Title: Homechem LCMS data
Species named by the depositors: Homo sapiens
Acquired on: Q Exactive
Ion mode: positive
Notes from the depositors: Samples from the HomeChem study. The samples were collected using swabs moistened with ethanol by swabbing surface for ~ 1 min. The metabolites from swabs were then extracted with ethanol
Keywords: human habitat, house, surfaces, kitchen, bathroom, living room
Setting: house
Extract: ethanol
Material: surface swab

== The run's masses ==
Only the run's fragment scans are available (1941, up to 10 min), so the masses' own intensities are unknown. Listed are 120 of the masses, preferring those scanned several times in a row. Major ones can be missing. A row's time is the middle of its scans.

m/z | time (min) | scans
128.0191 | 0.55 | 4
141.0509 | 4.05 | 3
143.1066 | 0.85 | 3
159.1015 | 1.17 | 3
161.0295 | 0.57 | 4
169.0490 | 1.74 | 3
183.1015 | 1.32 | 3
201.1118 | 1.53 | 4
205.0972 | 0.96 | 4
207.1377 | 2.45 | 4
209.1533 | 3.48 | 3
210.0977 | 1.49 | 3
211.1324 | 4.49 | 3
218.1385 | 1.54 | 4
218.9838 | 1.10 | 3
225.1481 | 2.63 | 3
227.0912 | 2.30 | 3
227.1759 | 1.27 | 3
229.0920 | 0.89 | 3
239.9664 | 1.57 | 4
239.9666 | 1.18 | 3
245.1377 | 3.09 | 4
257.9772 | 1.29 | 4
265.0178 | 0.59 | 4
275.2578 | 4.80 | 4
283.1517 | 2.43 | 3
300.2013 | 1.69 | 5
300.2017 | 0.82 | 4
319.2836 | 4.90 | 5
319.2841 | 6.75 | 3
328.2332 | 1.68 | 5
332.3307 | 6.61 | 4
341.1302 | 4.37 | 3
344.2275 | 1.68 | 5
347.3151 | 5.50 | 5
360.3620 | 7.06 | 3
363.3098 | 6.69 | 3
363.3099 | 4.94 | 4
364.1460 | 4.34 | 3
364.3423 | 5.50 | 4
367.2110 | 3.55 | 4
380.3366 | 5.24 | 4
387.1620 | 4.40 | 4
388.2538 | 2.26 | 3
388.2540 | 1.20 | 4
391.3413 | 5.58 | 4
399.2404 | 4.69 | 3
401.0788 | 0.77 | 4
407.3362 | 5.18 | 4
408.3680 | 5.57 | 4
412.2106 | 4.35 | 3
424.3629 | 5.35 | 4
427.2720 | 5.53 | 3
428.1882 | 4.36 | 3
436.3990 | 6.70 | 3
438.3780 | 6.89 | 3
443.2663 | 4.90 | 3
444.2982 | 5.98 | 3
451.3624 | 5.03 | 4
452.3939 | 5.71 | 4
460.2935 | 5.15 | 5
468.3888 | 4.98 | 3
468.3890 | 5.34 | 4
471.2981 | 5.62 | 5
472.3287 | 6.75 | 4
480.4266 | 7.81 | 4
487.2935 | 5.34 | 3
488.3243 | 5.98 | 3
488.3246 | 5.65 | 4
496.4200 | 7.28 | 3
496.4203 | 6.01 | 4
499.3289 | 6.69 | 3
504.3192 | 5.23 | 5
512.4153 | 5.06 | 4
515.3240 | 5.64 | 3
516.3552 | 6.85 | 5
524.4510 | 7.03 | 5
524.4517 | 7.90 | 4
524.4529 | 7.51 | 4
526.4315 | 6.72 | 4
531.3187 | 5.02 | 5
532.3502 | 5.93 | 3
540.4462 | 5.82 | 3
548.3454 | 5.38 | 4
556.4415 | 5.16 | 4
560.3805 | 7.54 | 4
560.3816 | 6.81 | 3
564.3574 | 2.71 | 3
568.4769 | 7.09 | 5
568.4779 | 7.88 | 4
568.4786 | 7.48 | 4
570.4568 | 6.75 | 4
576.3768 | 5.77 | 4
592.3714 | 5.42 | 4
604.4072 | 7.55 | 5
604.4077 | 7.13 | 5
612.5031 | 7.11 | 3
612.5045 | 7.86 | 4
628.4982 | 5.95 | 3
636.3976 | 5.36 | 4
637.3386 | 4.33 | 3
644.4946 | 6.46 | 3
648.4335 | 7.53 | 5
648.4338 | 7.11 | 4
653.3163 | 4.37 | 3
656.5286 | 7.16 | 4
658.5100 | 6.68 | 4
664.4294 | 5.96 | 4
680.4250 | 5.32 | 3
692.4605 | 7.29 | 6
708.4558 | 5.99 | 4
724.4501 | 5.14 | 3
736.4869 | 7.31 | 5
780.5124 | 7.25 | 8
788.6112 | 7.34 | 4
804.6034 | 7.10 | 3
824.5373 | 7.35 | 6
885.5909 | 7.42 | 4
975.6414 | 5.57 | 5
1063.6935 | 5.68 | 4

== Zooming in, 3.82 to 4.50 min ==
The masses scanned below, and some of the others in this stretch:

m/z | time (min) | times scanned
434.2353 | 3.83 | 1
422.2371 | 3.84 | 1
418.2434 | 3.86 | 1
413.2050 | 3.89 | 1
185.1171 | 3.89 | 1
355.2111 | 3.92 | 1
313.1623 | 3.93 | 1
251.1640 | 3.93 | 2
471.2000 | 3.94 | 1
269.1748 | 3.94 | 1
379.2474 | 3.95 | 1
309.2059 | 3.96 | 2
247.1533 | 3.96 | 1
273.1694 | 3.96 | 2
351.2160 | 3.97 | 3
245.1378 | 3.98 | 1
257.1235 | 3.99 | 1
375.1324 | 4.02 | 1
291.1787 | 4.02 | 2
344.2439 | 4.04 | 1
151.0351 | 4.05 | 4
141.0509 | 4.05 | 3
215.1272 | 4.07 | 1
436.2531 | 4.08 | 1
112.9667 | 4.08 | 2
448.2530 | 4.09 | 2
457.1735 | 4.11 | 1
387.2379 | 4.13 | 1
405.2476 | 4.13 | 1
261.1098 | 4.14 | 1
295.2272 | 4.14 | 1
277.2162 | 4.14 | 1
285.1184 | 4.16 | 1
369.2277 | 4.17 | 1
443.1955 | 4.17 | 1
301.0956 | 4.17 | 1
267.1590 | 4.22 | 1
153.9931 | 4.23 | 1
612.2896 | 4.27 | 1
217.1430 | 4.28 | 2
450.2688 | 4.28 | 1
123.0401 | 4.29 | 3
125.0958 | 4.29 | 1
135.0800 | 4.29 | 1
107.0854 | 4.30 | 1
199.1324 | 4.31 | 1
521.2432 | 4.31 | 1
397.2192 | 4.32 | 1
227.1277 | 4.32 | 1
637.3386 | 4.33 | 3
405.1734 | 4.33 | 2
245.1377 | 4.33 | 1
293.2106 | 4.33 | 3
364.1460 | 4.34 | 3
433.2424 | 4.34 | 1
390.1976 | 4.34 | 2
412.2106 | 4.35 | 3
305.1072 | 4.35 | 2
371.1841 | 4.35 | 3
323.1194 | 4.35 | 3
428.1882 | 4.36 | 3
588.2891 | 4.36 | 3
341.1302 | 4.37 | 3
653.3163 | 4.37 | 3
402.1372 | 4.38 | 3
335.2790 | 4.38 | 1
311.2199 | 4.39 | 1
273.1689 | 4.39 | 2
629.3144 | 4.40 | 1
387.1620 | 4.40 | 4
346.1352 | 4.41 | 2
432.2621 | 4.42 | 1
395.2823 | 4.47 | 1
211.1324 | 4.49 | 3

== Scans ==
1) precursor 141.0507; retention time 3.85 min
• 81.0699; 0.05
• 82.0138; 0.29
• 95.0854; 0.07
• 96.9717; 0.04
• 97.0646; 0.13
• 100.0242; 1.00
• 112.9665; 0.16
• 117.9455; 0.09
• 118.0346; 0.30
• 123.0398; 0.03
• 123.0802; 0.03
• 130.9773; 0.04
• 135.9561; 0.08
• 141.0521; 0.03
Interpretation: Likely magnesium adduct ion: MgC4H9N2O2+. (p = 0.76)

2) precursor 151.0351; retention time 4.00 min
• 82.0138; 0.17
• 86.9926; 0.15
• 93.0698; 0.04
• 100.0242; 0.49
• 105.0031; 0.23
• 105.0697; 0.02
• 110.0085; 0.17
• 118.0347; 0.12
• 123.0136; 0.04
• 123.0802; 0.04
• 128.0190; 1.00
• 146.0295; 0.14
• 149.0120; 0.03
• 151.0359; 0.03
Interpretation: Likely magnesium adduct ion: MgC5H7N2O2+. (p = 0.79)

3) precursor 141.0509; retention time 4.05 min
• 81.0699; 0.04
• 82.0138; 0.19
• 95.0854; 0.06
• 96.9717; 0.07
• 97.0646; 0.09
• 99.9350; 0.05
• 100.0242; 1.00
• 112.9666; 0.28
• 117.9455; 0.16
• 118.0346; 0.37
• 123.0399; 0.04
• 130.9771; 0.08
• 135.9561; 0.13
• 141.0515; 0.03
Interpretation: Likely magnesium adduct ion: MgC4H9N2O2+. (p = 0.76)

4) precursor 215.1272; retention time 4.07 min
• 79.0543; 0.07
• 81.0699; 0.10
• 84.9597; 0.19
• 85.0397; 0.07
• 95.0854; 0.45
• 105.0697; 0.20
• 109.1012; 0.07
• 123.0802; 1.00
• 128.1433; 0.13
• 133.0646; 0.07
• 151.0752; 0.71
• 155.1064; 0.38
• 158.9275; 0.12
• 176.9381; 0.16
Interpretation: C11H19O4+; most likely C11H18O4 as [M+H]+. No structure assigned. (p = 0.88).
Candidates for C11H18O4 [M+H]+, with the chance of each:
  COC(=O)CCC=CCCCC(=O)OC (in silico) (0.11)
  dimethyl 2-(4-methylpent-4-enyl)propanedioate, C=C(C)CCCC(C(=O)OC)C(=O)OC (0.09)
  dimethyl (Z)-3-methyloct-2-enedioate, COC(=O)C=C(C)CCCCC(=O)OC (0.04)
  not listed (0.76)
Peak formulas, by exact mass:
  m/z 155.1064 C9H15O2+ loss of C2H4O2
  m/z 151.0752 C9H11O2+
  m/z 133.0646 C9H9O+
  m/z 123.0802 C8H11O+ loss of C3H8O3
  m/z 109.1012 C8H13+
  m/z 105.0697 C8H9+
  m/z 95.0854 C7H11+
  m/z 81.0699 C6H9+
  m/z 79.0543 C6H7+

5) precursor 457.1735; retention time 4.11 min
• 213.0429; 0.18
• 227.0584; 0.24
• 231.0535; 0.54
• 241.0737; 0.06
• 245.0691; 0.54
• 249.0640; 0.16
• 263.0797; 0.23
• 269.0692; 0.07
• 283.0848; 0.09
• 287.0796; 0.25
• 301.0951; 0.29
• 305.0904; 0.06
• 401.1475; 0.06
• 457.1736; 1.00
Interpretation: C20H22FN8O4+ fits the precursor's mass; [M+H]+ of C20H21FN8O4. Structure not assigned.
Peak formulas, by exact mass:
  m/z 457.1736 C20H22FN8O4+ (precursor)
  m/z 305.0904 C11H10FN8O2+
  m/z 301.0951 C12H10FN8O+
  m/z 287.0796 C11H8FN8O+
  m/z 283.0848 C12H8FN8+
  m/z 269.0692 C11H6FN8+
  m/z 263.0797 C9H8FN8O+
  m/z 249.0640 C8H6FN8O+
  m/z 245.0691 C9H6FN8+
  m/z 231.0535 C8H4FN8+
  m/z 227.0584 C10H10FNO4+•
  m/z 213.0429 C9H8FNO4+•

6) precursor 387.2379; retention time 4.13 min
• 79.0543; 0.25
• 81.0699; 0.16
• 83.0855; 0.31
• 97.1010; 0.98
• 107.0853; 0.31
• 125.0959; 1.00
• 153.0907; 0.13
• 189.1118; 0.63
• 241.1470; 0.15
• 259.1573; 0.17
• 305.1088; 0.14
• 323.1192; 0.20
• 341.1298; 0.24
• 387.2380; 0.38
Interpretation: Composition C20H35O7+; not identified further. (p = 1.00).
Peak formulas, by exact mass:
  m/z 387.2380 C20H35O7+ (precursor)
  m/z 189.1118 C9H17O4+
  m/z 153.0907 C9H13O2+
  m/z 125.0959 C8H13O+
  m/z 107.0853 C8H11+
  m/z 97.1010 C7H13+
  m/z 83.0855 C6H11+
  m/z 81.0699 C6H9+
  m/z 79.0543 C6H7+

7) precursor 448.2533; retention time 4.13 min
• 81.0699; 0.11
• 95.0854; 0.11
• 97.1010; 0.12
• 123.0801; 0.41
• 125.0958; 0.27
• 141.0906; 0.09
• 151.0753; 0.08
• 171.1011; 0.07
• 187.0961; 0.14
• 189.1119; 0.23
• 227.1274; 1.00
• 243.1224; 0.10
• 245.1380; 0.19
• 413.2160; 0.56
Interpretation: Tentative composition C21H38NO9+.
Peak formulas, by exact mass:
  m/z 413.2160 C21H33O8+ loss of H2O + NH3
  m/z 245.1380 C12H21O5+
  m/z 243.1224 C12H19O5+
  m/z 227.1274 C12H19O4+
  m/z 189.1119 C9H17O4+
  m/z 187.0961 C9H15O4+
  m/z 171.1011 C9H15O3+
  m/z 151.0753 C9H11O2+
  m/z 141.0906 C8H13O2+
  m/z 125.0958 C8H13O+
  m/z 123.0801 C8H11O+
  m/z 97.1010 C7H13+
  m/z 95.0854 C7H11+
  m/z 81.0699 C6H9+

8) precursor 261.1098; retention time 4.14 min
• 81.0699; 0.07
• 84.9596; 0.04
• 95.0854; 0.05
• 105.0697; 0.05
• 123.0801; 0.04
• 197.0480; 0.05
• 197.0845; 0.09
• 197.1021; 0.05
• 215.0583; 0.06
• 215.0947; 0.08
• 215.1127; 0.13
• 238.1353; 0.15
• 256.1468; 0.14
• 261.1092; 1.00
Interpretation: Tentative composition C13H18NaO4+. This scan alone may not settle the call.

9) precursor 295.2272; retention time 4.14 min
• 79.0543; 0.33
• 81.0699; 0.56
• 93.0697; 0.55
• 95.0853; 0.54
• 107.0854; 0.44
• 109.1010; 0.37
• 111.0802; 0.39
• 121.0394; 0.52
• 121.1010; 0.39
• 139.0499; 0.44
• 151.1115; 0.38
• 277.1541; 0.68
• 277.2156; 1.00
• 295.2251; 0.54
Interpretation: C18H31O3+; most likely C18H30O3 as [M+H]+. No structure assigned. (p = 0.76). Likely class: Fatty Acyls. This scan alone may not settle the call.
Peak formulas, by exact mass:
  m/z 295.2251 C18H31O3+ (precursor)
  m/z 277.2156 C18H29O2+ loss of H2O
  m/z 151.1115 C10H15O+
  m/z 121.1010 C9H13+
  m/z 111.0802 C7H11O+
  m/z 109.1010 C8H13+
  m/z 107.0854 C8H11+
  m/z 95.0853 C7H11+
  m/z 93.0697 C7H9+
  m/z 81.0699 C6H9+
  m/z 79.0543 C6H7+

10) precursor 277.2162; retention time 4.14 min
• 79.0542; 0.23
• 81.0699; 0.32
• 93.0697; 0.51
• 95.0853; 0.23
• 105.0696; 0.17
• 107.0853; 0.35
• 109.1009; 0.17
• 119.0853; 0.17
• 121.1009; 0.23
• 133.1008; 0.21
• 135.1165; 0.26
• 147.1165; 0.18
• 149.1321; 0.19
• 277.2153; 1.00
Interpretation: Comes out with scan 9, and the two masses fit one molecule, C18H30O3, as [M+H]+ there and [M+H-H2O]+ here. So this ion is probably C18H29O2+.
Peak formulas, by exact mass:
  m/z 277.2153 C18H29O2+ (precursor)
  m/z 149.1321 C11H17+
  m/z 147.1165 C11H15+
  m/z 135.1165 C10H15+
  m/z 121.1009 C9H13+
  m/z 119.0853 C9H11+
  m/z 109.1009 C8H13+
  m/z 107.0853 C8H11+
  m/z 105.0696 C8H9+
  m/z 95.0853 C7H11+
  m/z 93.0697 C7H9+
  m/z 81.0699 C6H9+
  m/z 79.0542 C6H7+

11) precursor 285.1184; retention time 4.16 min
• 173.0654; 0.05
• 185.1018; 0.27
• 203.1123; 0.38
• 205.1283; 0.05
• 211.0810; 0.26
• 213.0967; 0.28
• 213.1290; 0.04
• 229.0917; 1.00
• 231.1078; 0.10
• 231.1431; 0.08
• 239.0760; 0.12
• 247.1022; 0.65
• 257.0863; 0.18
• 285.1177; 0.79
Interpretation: Mass differences fit C2H4 to 257.0863, C2H6O to 239.0760.

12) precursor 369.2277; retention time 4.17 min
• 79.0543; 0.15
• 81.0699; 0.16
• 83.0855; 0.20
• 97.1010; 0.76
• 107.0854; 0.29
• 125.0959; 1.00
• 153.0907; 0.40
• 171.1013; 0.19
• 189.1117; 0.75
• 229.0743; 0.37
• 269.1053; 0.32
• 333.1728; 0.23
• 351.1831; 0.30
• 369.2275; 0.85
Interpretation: Composition C20H33O6+; not identified further. (p = 0.98).
Peak formulas, by exact mass:
  m/z 369.2275 C20H33O6+ (precursor)
  m/z 189.1117 C9H17O4+
  m/z 171.1013 C9H15O3+
  m/z 153.0907 C9H13O2+
  m/z 125.0959 C8H13O+
  m/z 107.0854 C8H11+
  m/z 97.1010 C7H13+
  m/z 83.0855 C6H11+
  m/z 81.0699 C6H9+
  m/z 79.0543 C6H7+

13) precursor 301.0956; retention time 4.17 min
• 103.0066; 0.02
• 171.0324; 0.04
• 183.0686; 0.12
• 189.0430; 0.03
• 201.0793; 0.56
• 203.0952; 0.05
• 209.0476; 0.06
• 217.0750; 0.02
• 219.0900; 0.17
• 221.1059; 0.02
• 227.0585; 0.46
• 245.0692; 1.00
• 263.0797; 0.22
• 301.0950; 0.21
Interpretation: Reads as metal adduct ion. (p = 0.64)

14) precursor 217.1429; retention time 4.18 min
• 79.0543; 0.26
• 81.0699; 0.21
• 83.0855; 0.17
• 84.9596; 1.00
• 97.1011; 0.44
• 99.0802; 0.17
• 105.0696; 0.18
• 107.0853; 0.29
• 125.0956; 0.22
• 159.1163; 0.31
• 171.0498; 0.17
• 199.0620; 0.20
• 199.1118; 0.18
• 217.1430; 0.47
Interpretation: C11H21O4+; most likely C11H20O4 as [M+H]+. No structure assigned.

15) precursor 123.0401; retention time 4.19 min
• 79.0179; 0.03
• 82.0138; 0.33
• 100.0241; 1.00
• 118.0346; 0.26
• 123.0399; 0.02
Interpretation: Likely magnesium adduct ion: MgC4H7N2O+. (p = 0.90)

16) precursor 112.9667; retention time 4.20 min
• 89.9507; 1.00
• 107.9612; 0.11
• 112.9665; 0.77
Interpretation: Reads as inorganic or metal-containing ion. (p = 0.65)

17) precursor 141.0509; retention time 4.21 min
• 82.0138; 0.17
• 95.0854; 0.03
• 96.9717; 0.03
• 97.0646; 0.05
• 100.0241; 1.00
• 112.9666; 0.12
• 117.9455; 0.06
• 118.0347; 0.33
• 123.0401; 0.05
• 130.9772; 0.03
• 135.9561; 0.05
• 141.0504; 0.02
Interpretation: Likely magnesium adduct ion: MgC4H9N2O2+. (p = 0.76)

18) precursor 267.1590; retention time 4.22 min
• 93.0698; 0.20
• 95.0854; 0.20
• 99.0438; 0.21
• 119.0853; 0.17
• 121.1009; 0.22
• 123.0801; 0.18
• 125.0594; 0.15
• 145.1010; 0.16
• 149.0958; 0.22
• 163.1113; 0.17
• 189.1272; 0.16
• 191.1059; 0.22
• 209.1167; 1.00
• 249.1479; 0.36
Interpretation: Composition C15H23O4+; not identified further. (p = 1.00).
Peak formulas, by exact mass:
  m/z 249.1479 C15H21O3+ loss of H2O
  m/z 209.1167 C12H17O3+ loss of C3H6O
  m/z 191.1059 C12H15O2+ loss of C3H8O2
  m/z 189.1272 C13H17O+ loss of C2H6O3
  m/z 163.1113 C11H15O+
  m/z 149.0958 C10H13O+
  m/z 145.1010 C11H13+
  m/z 125.0594 C7H9O2+
  m/z 123.0801 C8H11O+
  m/z 121.1009 C9H13+
  m/z 119.0853 C9H11+
  m/z 99.0438 C5H7O2+
  m/z 95.0854 C7H11+
  m/z 93.0698 C7H9+

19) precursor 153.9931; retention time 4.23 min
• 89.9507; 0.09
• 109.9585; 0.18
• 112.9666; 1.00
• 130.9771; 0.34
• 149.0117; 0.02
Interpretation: Reads as inorganic or metal-containing ion. (p = 0.80)

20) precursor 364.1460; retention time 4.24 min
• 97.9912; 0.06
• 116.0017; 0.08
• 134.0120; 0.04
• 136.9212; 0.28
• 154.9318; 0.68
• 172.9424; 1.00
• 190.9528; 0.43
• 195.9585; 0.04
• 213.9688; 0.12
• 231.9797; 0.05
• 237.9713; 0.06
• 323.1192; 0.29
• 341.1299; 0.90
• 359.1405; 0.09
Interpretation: Reads as metal adduct ion. (p = 0.54)

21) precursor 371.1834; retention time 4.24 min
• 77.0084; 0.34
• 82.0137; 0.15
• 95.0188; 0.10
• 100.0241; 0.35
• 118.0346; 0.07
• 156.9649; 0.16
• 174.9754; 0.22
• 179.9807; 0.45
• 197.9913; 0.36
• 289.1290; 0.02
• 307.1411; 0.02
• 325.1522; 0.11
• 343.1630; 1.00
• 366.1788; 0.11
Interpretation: Tentative composition C20H28NaO5+. This ion alone may not settle the call. Some main peaks are unassigned, so the spectrum may be mixed.

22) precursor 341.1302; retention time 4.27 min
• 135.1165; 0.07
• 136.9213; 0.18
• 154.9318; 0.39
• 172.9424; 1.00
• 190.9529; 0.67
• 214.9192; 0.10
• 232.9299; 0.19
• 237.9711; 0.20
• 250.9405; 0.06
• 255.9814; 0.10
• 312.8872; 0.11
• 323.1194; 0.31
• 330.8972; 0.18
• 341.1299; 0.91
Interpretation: Mass differences fit H2O to 323.1194. Low-mass fragments fit 135.1165 C10H15+.

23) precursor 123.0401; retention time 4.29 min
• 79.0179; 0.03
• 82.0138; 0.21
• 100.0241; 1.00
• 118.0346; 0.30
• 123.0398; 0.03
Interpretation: Likely magnesium adduct ion: MgC4H7N2O+. (p = 0.92)

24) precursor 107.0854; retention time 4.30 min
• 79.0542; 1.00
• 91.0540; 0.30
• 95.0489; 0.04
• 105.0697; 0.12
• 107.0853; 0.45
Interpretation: Composition C8H11+; not identified further. (p = 1.00).
Peak formulas, by exact mass:
  m/z 107.0853 C8H11+ (precursor)
  m/z 91.0540 C7H7+ loss of CH4
  m/z 79.0542 C6H7+ loss of C2H4

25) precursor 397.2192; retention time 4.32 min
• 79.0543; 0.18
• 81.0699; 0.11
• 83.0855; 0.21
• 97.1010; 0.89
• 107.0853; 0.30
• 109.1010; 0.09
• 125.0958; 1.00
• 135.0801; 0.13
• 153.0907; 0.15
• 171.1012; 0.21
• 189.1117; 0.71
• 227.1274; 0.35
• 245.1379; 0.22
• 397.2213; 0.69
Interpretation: Tentative composition C19H34NaO7+. This ion alone may not settle the call. (p = 0.87).
Peak formulas, by exact mass:
  m/z 397.2213 C19H34NaO7+ (precursor)
  m/z 245.1379 C12H21O5+
  m/z 227.1274 C12H19O4+
  m/z 189.1117 C9H17O4+
  m/z 171.1012 C9H15O3+
  m/z 153.0907 C9H13O2+
  m/z 135.0801 C9H11O+
  m/z 125.0958 C8H13O+
  m/z 109.1010 C8H13+
  m/z 107.0853 C8H11+
  m/z 97.1010 C7H13+
  m/z 83.0855 C6H11+
  m/z 81.0699 C6H9+
  m/z 79.0543 C6H7+

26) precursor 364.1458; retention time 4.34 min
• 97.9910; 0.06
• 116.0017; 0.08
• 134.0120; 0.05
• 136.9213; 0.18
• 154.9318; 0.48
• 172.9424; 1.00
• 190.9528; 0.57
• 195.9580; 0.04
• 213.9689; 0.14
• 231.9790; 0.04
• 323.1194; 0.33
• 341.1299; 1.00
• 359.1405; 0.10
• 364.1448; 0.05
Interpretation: Reads as metal adduct ion. (p = 0.54)

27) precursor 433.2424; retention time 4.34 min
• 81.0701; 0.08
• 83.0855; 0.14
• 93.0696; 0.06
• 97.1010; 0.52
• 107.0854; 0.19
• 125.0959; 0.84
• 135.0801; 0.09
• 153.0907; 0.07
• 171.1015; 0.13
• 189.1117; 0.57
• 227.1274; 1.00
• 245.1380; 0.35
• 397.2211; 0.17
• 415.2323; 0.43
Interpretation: Likely magnesium adduct ion: MgC18H39N3O5S+. (p = 0.54)

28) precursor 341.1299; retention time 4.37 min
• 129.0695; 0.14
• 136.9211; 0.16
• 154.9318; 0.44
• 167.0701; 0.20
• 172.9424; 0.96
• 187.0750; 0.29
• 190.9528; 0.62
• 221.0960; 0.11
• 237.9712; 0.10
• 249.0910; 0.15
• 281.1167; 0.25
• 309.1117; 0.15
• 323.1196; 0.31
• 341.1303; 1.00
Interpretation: Mass differences fit H2O to 323.1196. Low-mass fragments fit 167.0701 C9H11O3+, 129.0695 C10H9+.

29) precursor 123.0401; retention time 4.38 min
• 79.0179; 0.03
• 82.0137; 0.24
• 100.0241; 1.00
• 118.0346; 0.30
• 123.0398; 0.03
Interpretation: Likely magnesium adduct ion: MgC4H7N2O+. (p = 0.92)

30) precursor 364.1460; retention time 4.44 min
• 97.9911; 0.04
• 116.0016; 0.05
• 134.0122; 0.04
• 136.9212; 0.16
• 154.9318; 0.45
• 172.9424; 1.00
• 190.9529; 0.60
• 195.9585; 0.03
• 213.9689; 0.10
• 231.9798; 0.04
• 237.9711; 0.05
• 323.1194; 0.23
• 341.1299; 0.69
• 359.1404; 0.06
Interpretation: Reads as metal adduct ion. (p = 0.54)

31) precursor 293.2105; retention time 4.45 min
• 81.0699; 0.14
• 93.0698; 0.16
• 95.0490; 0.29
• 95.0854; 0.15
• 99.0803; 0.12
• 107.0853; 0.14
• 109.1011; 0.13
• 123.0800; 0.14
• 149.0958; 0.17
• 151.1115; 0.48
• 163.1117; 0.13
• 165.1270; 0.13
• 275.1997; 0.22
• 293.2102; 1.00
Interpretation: Composition C18H29O3+; not identified further. (p = 1.00).
Peak formulas, by exact mass:
  m/z 293.2102 C18H29O3+ (precursor)
  m/z 275.1997 C18H27O2+ loss of H2O
  m/z 165.1270 C11H17O+
  m/z 163.1117 C11H15O+
  m/z 151.1115 C10H15O+
  m/z 149.0958 C10H13O+
  m/z 123.0800 C8H11O+
  m/z 109.1011 C8H13+
  m/z 107.0853 C8H11+
  m/z 99.0803 C6H11O+
  m/z 95.0854 C7H11+
  m/z 95.0490 C6H7O+
  m/z 93.0698 C7H9+
  m/z 81.0699 C6H9+

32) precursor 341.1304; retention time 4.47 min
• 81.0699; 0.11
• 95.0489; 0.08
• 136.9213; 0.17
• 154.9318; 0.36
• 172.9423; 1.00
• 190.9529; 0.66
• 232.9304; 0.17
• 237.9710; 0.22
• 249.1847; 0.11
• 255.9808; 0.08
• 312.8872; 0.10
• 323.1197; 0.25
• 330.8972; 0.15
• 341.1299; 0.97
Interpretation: Mass differences fit H2O to 323.1197. Low-mass fragments fit 95.0489 C6H7O+, 81.0699 C6H9+.

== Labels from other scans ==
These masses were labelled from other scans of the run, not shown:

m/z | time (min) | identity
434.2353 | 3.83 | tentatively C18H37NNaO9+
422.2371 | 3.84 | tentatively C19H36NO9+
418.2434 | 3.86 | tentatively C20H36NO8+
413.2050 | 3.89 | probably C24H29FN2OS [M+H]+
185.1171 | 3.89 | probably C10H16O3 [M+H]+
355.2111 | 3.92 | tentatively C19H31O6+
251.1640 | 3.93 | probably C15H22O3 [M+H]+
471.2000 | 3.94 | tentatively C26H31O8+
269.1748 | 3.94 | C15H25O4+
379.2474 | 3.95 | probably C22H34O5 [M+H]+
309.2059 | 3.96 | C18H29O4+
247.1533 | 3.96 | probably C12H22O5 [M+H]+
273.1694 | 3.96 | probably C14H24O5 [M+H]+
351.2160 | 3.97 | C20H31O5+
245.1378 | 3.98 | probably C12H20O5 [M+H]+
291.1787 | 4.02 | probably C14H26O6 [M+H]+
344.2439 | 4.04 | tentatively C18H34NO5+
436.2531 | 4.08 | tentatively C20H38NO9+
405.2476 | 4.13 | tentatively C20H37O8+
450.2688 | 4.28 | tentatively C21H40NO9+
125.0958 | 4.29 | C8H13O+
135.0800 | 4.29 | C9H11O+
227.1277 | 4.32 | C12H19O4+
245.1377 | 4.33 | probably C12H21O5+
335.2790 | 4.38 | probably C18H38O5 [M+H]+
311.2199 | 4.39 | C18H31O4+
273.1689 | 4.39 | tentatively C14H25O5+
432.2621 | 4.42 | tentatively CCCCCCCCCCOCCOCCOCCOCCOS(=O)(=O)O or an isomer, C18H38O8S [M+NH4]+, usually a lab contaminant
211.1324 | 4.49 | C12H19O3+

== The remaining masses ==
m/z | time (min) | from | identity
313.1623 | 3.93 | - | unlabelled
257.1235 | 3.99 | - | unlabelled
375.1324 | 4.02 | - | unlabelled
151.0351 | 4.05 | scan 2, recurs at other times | probably a magnesium adduct ion (perhaps background, or a peak's tail)
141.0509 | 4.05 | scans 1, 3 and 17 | probably a magnesium adduct ion
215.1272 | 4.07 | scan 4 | probably C11H18O4 [M+H]+
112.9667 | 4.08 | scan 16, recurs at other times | probably an inorganic or metal-containing ion (perhaps background, or a peak's tail)
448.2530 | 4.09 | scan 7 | tentatively C21H38NO9+
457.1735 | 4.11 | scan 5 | probably C20H21FN8O4 [M+H]+
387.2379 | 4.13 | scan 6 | C20H35O7+
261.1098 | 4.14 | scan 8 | tentatively C13H18NaO4+
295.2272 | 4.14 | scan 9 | probably C18H30O3 [M+H]+
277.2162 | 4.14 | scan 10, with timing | probably [M+H-H2O]+ of the molecule that gives 295.2272 (C18H30O3)
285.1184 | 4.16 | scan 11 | unlabelled
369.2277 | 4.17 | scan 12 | C20H33O6+
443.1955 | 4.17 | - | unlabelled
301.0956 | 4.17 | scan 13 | probably a metal adduct ion
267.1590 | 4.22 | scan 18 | C15H23O4+
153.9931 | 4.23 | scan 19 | probably an inorganic or metal-containing ion
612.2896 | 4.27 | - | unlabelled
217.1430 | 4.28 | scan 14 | probably C11H20O4 [M+H]+
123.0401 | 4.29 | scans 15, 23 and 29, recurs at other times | probably a magnesium adduct ion (perhaps background, or a peak's tail)
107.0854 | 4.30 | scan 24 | C8H11+
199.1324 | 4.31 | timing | probably [M+H-H2O]+ of the molecule that gives 217.1430 (C11H20O4)
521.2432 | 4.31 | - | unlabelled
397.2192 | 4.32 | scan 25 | tentatively C19H34NaO7+
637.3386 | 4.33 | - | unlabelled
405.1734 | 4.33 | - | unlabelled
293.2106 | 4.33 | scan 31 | C18H29O3+
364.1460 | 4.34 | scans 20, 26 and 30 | probably a metal adduct ion
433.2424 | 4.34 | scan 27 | probably a magnesium adduct ion
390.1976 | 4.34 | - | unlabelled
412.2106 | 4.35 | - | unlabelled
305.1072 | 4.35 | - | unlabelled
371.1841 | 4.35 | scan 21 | tentatively C20H28NaO5+ (the spectrum may be mixed)
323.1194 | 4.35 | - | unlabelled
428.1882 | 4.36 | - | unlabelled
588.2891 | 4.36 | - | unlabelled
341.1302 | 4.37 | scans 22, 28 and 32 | unlabelled
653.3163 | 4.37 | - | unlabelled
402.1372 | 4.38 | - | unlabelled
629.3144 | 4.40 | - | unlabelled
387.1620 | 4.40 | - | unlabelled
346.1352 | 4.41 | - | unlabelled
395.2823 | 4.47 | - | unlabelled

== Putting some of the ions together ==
- At 4.14 min, 2 masses probably come from one molecule, C18H30O3: 295.2272 [M+H]+ and 277.2162 [M+H-H2O]+.
- At 4.28 min, 2 masses probably come from one molecule, C11H20O4: 217.1430 [M+H]+ and 199.1324 [M+H-H2O]+.